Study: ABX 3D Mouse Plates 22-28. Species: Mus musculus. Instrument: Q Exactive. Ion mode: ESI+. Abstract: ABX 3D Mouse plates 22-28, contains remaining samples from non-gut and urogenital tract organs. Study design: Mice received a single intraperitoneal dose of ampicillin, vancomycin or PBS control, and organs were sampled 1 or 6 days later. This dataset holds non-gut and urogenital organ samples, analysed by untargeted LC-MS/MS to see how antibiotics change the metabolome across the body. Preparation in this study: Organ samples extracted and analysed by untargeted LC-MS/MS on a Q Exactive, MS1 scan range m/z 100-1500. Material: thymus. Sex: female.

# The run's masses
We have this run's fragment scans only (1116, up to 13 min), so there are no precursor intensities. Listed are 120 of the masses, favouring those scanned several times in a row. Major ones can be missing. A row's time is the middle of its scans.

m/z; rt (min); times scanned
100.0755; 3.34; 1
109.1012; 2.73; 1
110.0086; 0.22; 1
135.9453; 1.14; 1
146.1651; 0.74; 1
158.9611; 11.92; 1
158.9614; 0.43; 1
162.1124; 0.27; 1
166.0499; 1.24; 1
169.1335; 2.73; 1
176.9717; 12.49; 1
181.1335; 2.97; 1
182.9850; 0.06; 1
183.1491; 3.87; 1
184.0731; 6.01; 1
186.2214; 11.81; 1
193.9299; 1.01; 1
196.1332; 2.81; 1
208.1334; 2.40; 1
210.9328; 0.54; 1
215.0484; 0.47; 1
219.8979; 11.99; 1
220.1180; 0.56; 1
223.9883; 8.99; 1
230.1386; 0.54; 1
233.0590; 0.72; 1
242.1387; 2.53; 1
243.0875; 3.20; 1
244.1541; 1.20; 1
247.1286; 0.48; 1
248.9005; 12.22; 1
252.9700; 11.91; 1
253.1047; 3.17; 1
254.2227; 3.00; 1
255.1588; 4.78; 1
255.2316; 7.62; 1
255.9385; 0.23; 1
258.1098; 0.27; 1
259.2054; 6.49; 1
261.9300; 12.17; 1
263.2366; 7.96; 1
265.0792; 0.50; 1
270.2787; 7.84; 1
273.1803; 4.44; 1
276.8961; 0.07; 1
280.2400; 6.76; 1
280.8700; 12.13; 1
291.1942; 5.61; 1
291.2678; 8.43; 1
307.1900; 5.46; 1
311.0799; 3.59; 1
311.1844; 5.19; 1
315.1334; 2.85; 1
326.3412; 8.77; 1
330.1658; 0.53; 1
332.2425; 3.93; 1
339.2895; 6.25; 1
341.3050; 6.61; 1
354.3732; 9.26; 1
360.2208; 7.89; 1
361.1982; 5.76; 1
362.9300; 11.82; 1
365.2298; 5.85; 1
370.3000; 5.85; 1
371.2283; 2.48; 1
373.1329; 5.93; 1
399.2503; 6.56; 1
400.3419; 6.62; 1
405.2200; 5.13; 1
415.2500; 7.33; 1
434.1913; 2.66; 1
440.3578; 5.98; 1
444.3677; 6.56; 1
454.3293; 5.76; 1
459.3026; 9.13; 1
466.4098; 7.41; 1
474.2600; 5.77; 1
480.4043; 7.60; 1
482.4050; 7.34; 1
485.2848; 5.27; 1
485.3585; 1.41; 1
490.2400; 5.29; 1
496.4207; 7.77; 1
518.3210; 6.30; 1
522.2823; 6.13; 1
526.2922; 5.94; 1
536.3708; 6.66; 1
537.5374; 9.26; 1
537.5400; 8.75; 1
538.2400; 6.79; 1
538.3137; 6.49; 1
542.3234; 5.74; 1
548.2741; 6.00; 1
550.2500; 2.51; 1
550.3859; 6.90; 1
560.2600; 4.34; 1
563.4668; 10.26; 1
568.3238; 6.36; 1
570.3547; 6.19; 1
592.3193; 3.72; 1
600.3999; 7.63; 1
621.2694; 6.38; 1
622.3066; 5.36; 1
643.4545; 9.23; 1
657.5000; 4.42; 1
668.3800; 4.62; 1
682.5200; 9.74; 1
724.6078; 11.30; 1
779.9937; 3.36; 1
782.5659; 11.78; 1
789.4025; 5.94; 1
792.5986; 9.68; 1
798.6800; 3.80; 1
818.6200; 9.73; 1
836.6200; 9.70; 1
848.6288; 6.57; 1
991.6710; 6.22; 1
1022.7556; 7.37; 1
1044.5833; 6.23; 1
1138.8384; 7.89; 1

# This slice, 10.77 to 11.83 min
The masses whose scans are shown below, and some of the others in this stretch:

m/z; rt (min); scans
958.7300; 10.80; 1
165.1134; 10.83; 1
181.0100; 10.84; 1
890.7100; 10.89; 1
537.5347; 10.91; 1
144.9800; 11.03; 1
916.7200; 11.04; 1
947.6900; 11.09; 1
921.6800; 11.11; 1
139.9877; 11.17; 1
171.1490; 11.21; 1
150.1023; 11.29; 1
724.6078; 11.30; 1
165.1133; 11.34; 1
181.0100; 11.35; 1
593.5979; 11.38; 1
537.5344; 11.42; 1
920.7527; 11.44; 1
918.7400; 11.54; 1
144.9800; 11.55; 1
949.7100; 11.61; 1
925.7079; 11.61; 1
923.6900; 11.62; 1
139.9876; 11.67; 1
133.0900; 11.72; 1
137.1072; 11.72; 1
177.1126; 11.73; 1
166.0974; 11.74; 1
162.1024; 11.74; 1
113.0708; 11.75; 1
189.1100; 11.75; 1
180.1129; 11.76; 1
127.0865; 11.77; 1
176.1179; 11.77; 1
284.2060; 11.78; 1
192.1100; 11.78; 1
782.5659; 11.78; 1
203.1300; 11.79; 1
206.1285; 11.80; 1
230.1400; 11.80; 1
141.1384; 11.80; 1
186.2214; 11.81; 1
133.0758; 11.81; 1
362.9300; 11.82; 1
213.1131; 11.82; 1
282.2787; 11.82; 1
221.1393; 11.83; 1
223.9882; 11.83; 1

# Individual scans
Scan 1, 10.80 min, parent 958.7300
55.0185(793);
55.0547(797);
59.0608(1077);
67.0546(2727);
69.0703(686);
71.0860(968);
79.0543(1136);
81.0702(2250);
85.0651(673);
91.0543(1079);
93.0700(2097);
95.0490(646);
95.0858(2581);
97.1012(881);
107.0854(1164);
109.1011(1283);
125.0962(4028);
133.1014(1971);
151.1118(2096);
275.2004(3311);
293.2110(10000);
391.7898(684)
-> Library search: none. Formula: undetermined. By mass alone: 151.1118 C10H15O+, 133.1014 C10H13+, 125.0962 C8H13O+, 109.1011 C8H13+, 107.0854 C8H11+, 97.1012 C7H13+, 95.0858 C7H11+, 95.0490 C6H7O+, 93.0700 C7H9+, 91.0543 C7H7+, 85.0651 C5H9O+, 81.0702 C6H9+, 79.0543 C6H7+, 71.0860 C5H11+, 69.0703 C5H9+, 67.0546 C5H7+, 59.0608 C2H7N2+, 55.0547 C4H7+.

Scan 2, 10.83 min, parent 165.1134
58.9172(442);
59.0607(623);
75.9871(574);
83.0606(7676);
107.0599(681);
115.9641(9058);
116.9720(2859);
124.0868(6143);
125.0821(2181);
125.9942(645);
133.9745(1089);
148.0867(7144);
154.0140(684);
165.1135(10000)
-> Best ion formula, uncertain: C8H13N4+.
Peak assignments:
- 165.1135 C8H13N4+ precursor
- 148.0867 C8H10N3+
- 125.0821 C5H9N4+
- 124.0868 C6H10N3+
- 107.0599 C6H7N2+
- 83.0606 C4H7N2+
- 59.0607 C2H7N2+

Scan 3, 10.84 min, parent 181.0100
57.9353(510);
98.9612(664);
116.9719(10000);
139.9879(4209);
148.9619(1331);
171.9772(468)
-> Likely inorganic or metal-containing ion.

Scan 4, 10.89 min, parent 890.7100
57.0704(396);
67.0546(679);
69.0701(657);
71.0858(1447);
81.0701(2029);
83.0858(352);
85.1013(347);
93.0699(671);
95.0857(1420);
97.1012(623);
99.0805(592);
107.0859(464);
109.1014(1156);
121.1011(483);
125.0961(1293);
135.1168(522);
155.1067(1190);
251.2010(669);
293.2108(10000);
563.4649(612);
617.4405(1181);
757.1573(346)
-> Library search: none. Formula: undetermined. By mass alone: 155.1067 C9H15O2+, 135.1168 C10H15+, 125.0961 C8H13O+, 109.1014 C8H13+, 99.0805 C6H11O+, 97.1012 C7H13+, 95.0857 C7H11+, 93.0699 C7H9+, 81.0701 C6H9+, 71.0858 C5H11+, 69.0701 C5H9+, 67.0546 C5H7+.

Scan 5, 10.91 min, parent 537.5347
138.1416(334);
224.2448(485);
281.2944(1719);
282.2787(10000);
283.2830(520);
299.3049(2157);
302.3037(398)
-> Tentatively N-[2-(hexadecanoylamino)ethyl]hexadecanamide, CCCCCCCCCCCCCCCC(=O)NCCNC(=O)CCCCCCCCCCCCCCC or a related isomer (C34H68N2O2, [M+H]+).
Peak assignments:
- 299.3049 C18H39N2O+
- 282.2787 C18H36NO+
- 281.2944 C18H37N2+

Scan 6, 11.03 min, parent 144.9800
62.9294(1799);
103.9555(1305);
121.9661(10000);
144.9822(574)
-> Likely inorganic or metal-containing ion. This scan alone may not settle the call.

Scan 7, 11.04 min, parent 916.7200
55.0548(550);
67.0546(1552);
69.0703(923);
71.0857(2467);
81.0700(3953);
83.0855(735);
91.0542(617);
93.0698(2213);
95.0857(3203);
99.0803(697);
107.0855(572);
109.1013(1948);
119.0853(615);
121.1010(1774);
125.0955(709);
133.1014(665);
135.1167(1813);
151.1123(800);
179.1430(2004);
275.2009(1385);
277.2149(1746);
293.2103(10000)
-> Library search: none. Formula: undetermined. By mass alone: 151.1123 C10H15O+, 135.1167 C10H15+, 133.1014 C10H13+, 121.1010 C9H13+, 119.0853 C9H11+, 109.1013 C8H13+, 107.0855 C8H11+, 99.0803 C6H11O+, 95.0857 C7H11+, 93.0698 C7H9+, 91.0542 C7H7+, 83.0855 C6H11+, 81.0700 C6H9+, 71.0857 C5H11+, 69.0703 C5H9+, 67.0546 C5H7+, 55.0548 C4H7+.

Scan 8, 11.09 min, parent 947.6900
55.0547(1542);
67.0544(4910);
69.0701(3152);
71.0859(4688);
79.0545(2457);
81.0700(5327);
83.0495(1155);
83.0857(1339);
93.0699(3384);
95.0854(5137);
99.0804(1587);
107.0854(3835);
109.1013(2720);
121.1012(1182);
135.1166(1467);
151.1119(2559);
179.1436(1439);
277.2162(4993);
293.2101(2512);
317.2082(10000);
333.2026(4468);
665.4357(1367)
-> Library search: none. Formula: undetermined. By mass alone: 151.1119 C10H15O+, 135.1166 C10H15+, 121.1012 C9H13+, 109.1013 C8H13+, 107.0854 C8H11+, 99.0804 C6H11O+, 95.0854 C7H11+, 93.0699 C7H9+, 83.0857 C6H11+, 83.0495 C5H7O+, 81.0700 C6H9+, 79.0545 C6H7+, 71.0859 C5H11+, 69.0701 C5H9+, 67.0544 C5H7+, 55.0547 C4H7+.

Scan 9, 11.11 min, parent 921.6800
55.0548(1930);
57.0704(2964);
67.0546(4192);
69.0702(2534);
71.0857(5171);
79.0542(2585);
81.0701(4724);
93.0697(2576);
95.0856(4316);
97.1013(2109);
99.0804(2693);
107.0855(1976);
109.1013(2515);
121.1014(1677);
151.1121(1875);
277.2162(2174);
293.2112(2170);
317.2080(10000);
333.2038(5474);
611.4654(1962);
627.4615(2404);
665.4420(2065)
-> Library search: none. Formula: undetermined. By mass alone: 151.1121 C10H15O+, 121.1014 C9H13+, 109.1013 C8H13+, 107.0855 C8H11+, 99.0804 C6H11O+, 97.1013 C7H13+, 95.0856 C7H11+, 93.0697 C7H9+, 81.0701 C6H9+, 79.0542 C6H7+, 71.0857 C5H11+, 69.0702 C5H9+, 67.0546 C5H7+, 57.0704 C4H9+, 55.0548 C4H7+.

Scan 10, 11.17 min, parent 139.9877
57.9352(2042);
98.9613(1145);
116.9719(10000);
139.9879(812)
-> Likely inorganic or metal-containing ion.

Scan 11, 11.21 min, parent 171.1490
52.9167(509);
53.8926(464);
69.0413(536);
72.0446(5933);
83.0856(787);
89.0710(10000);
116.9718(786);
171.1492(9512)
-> Likely formula C9H18N2O ([M+H]+, ion C9H19N2O+).
Peak assignments:
- 171.1492 C9H19N2O+ precursor
- 89.0710 C3H9N2O+
- 83.0856 C6H11+
- 72.0446 C3H6NO+
Candidates for C9H18N2O [M+H]+, with the chance of each:
- 3-Cyclohexyl-1,1-dimethylurea, CN(C)C(=O)NC1CCCCC1: 0.19
- something else: 0.81

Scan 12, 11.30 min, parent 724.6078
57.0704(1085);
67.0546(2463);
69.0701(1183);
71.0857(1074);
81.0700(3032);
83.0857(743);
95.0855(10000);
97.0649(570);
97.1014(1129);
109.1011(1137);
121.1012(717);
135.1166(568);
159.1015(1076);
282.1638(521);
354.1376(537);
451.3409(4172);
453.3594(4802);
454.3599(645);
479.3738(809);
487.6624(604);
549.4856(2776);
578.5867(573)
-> Best ion formula, uncertain: C43H82NO7+.
Peak assignments:
- 578.5867 C38H76NO2+
- 549.4856 C35H65O4+
- 479.3738 C29H51O5+
- 451.3409 C27H47O5+
- 159.1015 C8H15O3+
- 135.1166 C10H15+
- 121.1012 C9H13+
- 109.1011 C8H13+
- 97.1014 C7H13+
- 97.0649 C6H9O+
- 95.0855 C7H11+
- 83.0857 C6H11+
- 81.0700 C6H9+
- 71.0857 C5H11+
- 69.0701 C5H9+
- 67.0546 C5H7+
- 57.0704 C4H9+

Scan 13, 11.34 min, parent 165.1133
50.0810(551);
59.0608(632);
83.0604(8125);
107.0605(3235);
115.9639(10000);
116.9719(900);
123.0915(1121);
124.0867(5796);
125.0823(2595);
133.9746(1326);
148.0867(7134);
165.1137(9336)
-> Best ion formula, uncertain: C8H13N4+.
Peak assignments:
- 165.1137 C8H13N4+ precursor
- 148.0867 C8H10N3+
- 125.0823 C5H9N4+
- 124.0867 C6H10N3+
- 123.0915 C7H11N2+
- 107.0605 C6H7N2+
- 83.0604 C4H7N2+
- 59.0608 C2H7N2+

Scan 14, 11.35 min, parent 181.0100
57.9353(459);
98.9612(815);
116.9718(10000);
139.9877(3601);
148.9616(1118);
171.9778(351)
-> Likely inorganic or metal-containing ion.

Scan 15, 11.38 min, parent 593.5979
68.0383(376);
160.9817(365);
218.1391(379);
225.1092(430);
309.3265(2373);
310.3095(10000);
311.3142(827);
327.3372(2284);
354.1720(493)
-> Likely CCCCCCCCCCCCCCCCCC(=O)NCCNC(=O)CCCCCCCCCCCCCCCCC or a close isomer (C38H76N2O2, [M+H]+).
Peak assignments:
- 327.3372 C20H43N2O+
- 310.3095 C20H40NO+
- 309.3265 C20H41N2+

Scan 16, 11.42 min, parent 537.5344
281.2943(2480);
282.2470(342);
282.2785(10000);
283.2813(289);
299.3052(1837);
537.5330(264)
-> Likely N-[2-(hexadecanoylamino)ethyl]hexadecanamide, CCCCCCCCCCCCCCCC(=O)NCCNC(=O)CCCCCCCCCCCCCCC or a close isomer (C34H68N2O2, [M+H]+). Class: Fatty Acyls.
Peak assignments:
- 537.5330 C34H69N2O2+ precursor
- 299.3052 C18H39N2O+
- 282.2785 C18H36NO+
- 281.2943 C18H37N2+

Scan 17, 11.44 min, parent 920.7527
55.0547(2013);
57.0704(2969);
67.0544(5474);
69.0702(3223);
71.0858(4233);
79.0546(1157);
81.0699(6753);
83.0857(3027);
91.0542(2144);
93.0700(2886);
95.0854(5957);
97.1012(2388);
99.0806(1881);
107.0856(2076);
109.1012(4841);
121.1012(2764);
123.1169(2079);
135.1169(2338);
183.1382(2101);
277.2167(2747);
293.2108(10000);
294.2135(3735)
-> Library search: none. Formula: undetermined. By mass alone: 135.1169 C10H15+, 123.1169 C9H15+, 121.1012 C9H13+, 109.1012 C8H13+, 107.0856 C8H11+, 99.0806 C6H11O+, 97.1012 C7H13+, 95.0854 C7H11+, 93.0700 C7H9+, 91.0542 C7H7+, 83.0857 C6H11+, 81.0699 C6H9+, 79.0546 C6H7+, 71.0858 C5H11+, 69.0702 C5H9+, 67.0544 C5H7+, 57.0704 C4H9+, 55.0547 C4H7+. Possible markers: 91.0542 (benzyl or tropylium).

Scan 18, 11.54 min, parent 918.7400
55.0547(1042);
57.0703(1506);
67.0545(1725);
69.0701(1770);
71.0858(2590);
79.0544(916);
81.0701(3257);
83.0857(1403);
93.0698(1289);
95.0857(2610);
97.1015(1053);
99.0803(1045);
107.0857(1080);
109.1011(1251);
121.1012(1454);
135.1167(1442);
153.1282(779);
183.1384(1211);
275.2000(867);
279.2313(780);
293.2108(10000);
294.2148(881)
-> Best ion formula, uncertain: C55H100NO9+.
Peak assignments:
- 293.2108 C18H29O3+
- 279.2313 C18H31O2+
- 275.2000 C18H27O2+
- 183.1384 C11H19O2+
- 153.1282 C10H17O+
- 135.1167 C10H15+
- 121.1012 C9H13+
- 109.1011 C8H13+
- 107.0857 C8H11+
- 99.0803 C6H11O+
- 97.1015 C7H13+
- 95.0857 C7H11+
- 93.0698 C7H9+
- 83.0857 C6H11+
- 81.0701 C6H9+
- 79.0544 C6H7+
- 71.0858 C5H11+
- 69.0701 C5H9+
- 67.0545 C5H7+
- 57.0703 C4H9+
- 55.0547 C4H7+

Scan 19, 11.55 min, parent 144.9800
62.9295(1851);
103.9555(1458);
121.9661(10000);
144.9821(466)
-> Likely inorganic or metal-containing ion. This scan alone may not settle the call.

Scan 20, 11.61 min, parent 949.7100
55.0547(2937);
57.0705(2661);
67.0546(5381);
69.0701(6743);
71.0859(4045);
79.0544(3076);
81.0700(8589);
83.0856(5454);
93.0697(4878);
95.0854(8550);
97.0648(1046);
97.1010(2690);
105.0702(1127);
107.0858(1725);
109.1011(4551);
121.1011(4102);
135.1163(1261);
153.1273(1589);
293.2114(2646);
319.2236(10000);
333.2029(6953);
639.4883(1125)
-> Likely formula C57H98O9 ([M+Na]+, ion C57H98NaO9+).
Peak assignments:
- 333.2029 C18H30NaO4+
- 319.2236 C18H32NaO3+
- 293.2114 C18H29O3+
- 153.1273 C10H17O+
- 135.1163 C10H15+
- 121.1011 C9H13+
- 109.1011 C8H13+
- 107.0858 C8H11+
- 105.0702 C8H9+
- 97.1010 C7H13+
- 97.0648 C6H9O+
- 95.0854 C7H11+
- 93.0697 C7H9+
- 83.0856 C6H11+
- 81.0700 C6H9+
- 79.0544 C6H7+
- 71.0859 C5H11+
- 69.0701 C5H9+
- 67.0546 C5H7+
- 57.0705 C4H9+
- 55.0547 C4H7+

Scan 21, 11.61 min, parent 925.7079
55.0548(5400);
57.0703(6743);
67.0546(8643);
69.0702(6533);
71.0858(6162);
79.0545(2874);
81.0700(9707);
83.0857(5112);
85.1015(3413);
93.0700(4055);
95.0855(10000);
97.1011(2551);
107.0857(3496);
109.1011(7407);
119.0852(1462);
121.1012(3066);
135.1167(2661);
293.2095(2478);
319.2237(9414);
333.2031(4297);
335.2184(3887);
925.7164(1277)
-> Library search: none. Formula: undetermined. By mass alone: 135.1167 C10H15+, 121.1012 C9H13+, 119.0852 C9H11+, 109.1011 C8H13+, 107.0857 C8H11+, 97.1011 C7H13+, 95.0855 C7H11+, 93.0700 C7H9+, 85.1015 C6H13+, 83.0857 C6H11+, 81.0700 C6H9+, 79.0545 C6H7+, 71.0858 C5H11+, 69.0702 C5H9+, 67.0546 C5H7+, 57.0703 C4H9+, 55.0548 C4H7+.

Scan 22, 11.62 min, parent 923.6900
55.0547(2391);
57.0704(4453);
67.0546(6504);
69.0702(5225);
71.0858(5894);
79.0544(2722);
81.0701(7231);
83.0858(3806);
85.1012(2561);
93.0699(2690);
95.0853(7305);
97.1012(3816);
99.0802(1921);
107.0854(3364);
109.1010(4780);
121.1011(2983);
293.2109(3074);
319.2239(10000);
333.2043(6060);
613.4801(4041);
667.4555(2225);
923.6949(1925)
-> Best ion formula, uncertain: C55H96NaO9+.
Peak assignments:
- 923.6949 C55H96NaO9+ precursor
- 667.4555 C39H64NaO7+
- 613.4801 C37H66NaO5+
- 333.2043 C18H30NaO4+
- 319.2239 C18H32NaO3+
- 293.2109 C18H29O3+
- 121.1011 C9H13+
- 109.1010 C8H13+
- 107.0854 C8H11+
- 99.0802 C6H11O+
- 97.1012 C7H13+
- 95.0853 C7H11+
- 93.0699 C7H9+
- 85.1012 C6H13+
- 83.0858 C6H11+
- 81.0701 C6H9+
- 79.0544 C6H7+
- 71.0858 C5H11+
- 69.0702 C5H9+
- 67.0546 C5H7+
- 57.0704 C4H9+
- 55.0547 C4H7+

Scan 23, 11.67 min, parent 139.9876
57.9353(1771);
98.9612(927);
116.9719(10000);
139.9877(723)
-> Likely inorganic or metal-containing ion.

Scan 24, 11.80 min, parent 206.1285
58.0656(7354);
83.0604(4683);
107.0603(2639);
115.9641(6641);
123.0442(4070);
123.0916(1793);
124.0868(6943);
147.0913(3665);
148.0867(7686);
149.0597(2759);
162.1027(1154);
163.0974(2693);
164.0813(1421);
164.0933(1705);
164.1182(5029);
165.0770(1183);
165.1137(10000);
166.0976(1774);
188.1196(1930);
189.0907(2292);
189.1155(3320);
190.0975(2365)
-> Best ion formula, uncertain: C11H16N3O+.
Peak assignments:
- 190.0975 C10H12N3O+
- 166.0976 C8H12N3O+
- 164.1182 C9H14N3+
- 164.0813 C8H10N3O+
- 162.1027 C9H12N3+
- 148.0867 C8H10N3+
- 147.0913 C9H11N2+
- 124.0868 C6H10N3+
- 123.0916 C7H11N2+
- 107.0603 C6H7N2+
- 83.0604 C4H7N2+
- 58.0656 C3H8N+

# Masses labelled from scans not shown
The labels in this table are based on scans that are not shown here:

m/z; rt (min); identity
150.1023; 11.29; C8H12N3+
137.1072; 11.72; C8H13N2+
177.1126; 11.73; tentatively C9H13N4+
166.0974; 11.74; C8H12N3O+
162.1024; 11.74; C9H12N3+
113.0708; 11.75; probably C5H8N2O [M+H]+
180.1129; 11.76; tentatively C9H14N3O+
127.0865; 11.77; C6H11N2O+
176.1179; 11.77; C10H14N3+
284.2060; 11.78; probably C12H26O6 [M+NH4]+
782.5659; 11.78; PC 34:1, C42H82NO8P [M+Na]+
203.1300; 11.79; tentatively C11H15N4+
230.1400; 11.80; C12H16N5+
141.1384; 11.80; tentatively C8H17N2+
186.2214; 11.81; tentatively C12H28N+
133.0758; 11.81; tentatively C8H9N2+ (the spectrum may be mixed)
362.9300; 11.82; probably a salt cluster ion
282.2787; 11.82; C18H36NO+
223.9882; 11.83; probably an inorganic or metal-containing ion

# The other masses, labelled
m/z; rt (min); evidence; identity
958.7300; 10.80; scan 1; no label
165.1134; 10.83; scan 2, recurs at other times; tentatively C8H13N4+ (perhaps background, or a peak's tail)
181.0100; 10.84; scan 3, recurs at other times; probably an inorganic or metal-containing ion (perhaps background, or a peak's tail)
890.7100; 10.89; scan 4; no label
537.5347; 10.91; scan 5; tentatively N-[2-(hexadecanoylamino)ethyl]hexadecanamide or an isomer, C34H68N2O2 [M+H]+, usually a lab contaminant
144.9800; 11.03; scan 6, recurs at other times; probably an inorganic or metal-containing ion (perhaps background, or a peak's tail)
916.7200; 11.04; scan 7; no label
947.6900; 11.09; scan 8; no label
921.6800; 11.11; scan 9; no label
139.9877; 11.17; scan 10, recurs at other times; probably an inorganic or metal-containing ion (perhaps background, or a peak's tail)
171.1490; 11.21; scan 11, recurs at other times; probably C9H18N2O [M+H]+ (perhaps background, or a peak's tail)
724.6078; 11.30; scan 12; tentatively C43H82NO7+
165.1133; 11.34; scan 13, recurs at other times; tentatively C8H13N4+ (perhaps background, or a peak's tail)
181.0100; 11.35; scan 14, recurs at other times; probably an inorganic or metal-containing ion (perhaps background, or a peak's tail)
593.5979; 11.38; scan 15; likely CCCCCCCCCCCCCCCCCC(=O)NCCNC(=O)CCCCCCCCCCCCCCCCC or an isomer, C38H76N2O2 [M+H]+, usually a lab contaminant
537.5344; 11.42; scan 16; likely N-[2-(hexadecanoylamino)ethyl]hexadecanamide or an isomer, C34H68N2O2 [M+H]+, usually a lab contaminant
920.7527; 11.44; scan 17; no label
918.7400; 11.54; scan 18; tentatively C55H100NO9+
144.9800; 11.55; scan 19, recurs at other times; probably an inorganic or metal-containing ion (perhaps background, or a peak's tail)
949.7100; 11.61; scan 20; probably C57H98O9 [M+Na]+
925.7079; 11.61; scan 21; no label
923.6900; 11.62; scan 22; tentatively C55H96NaO9+
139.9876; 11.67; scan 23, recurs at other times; probably an inorganic or metal-containing ion (perhaps background, or a peak's tail)
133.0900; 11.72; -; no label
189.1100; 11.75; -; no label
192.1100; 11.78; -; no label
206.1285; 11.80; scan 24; tentatively C11H16N3O+
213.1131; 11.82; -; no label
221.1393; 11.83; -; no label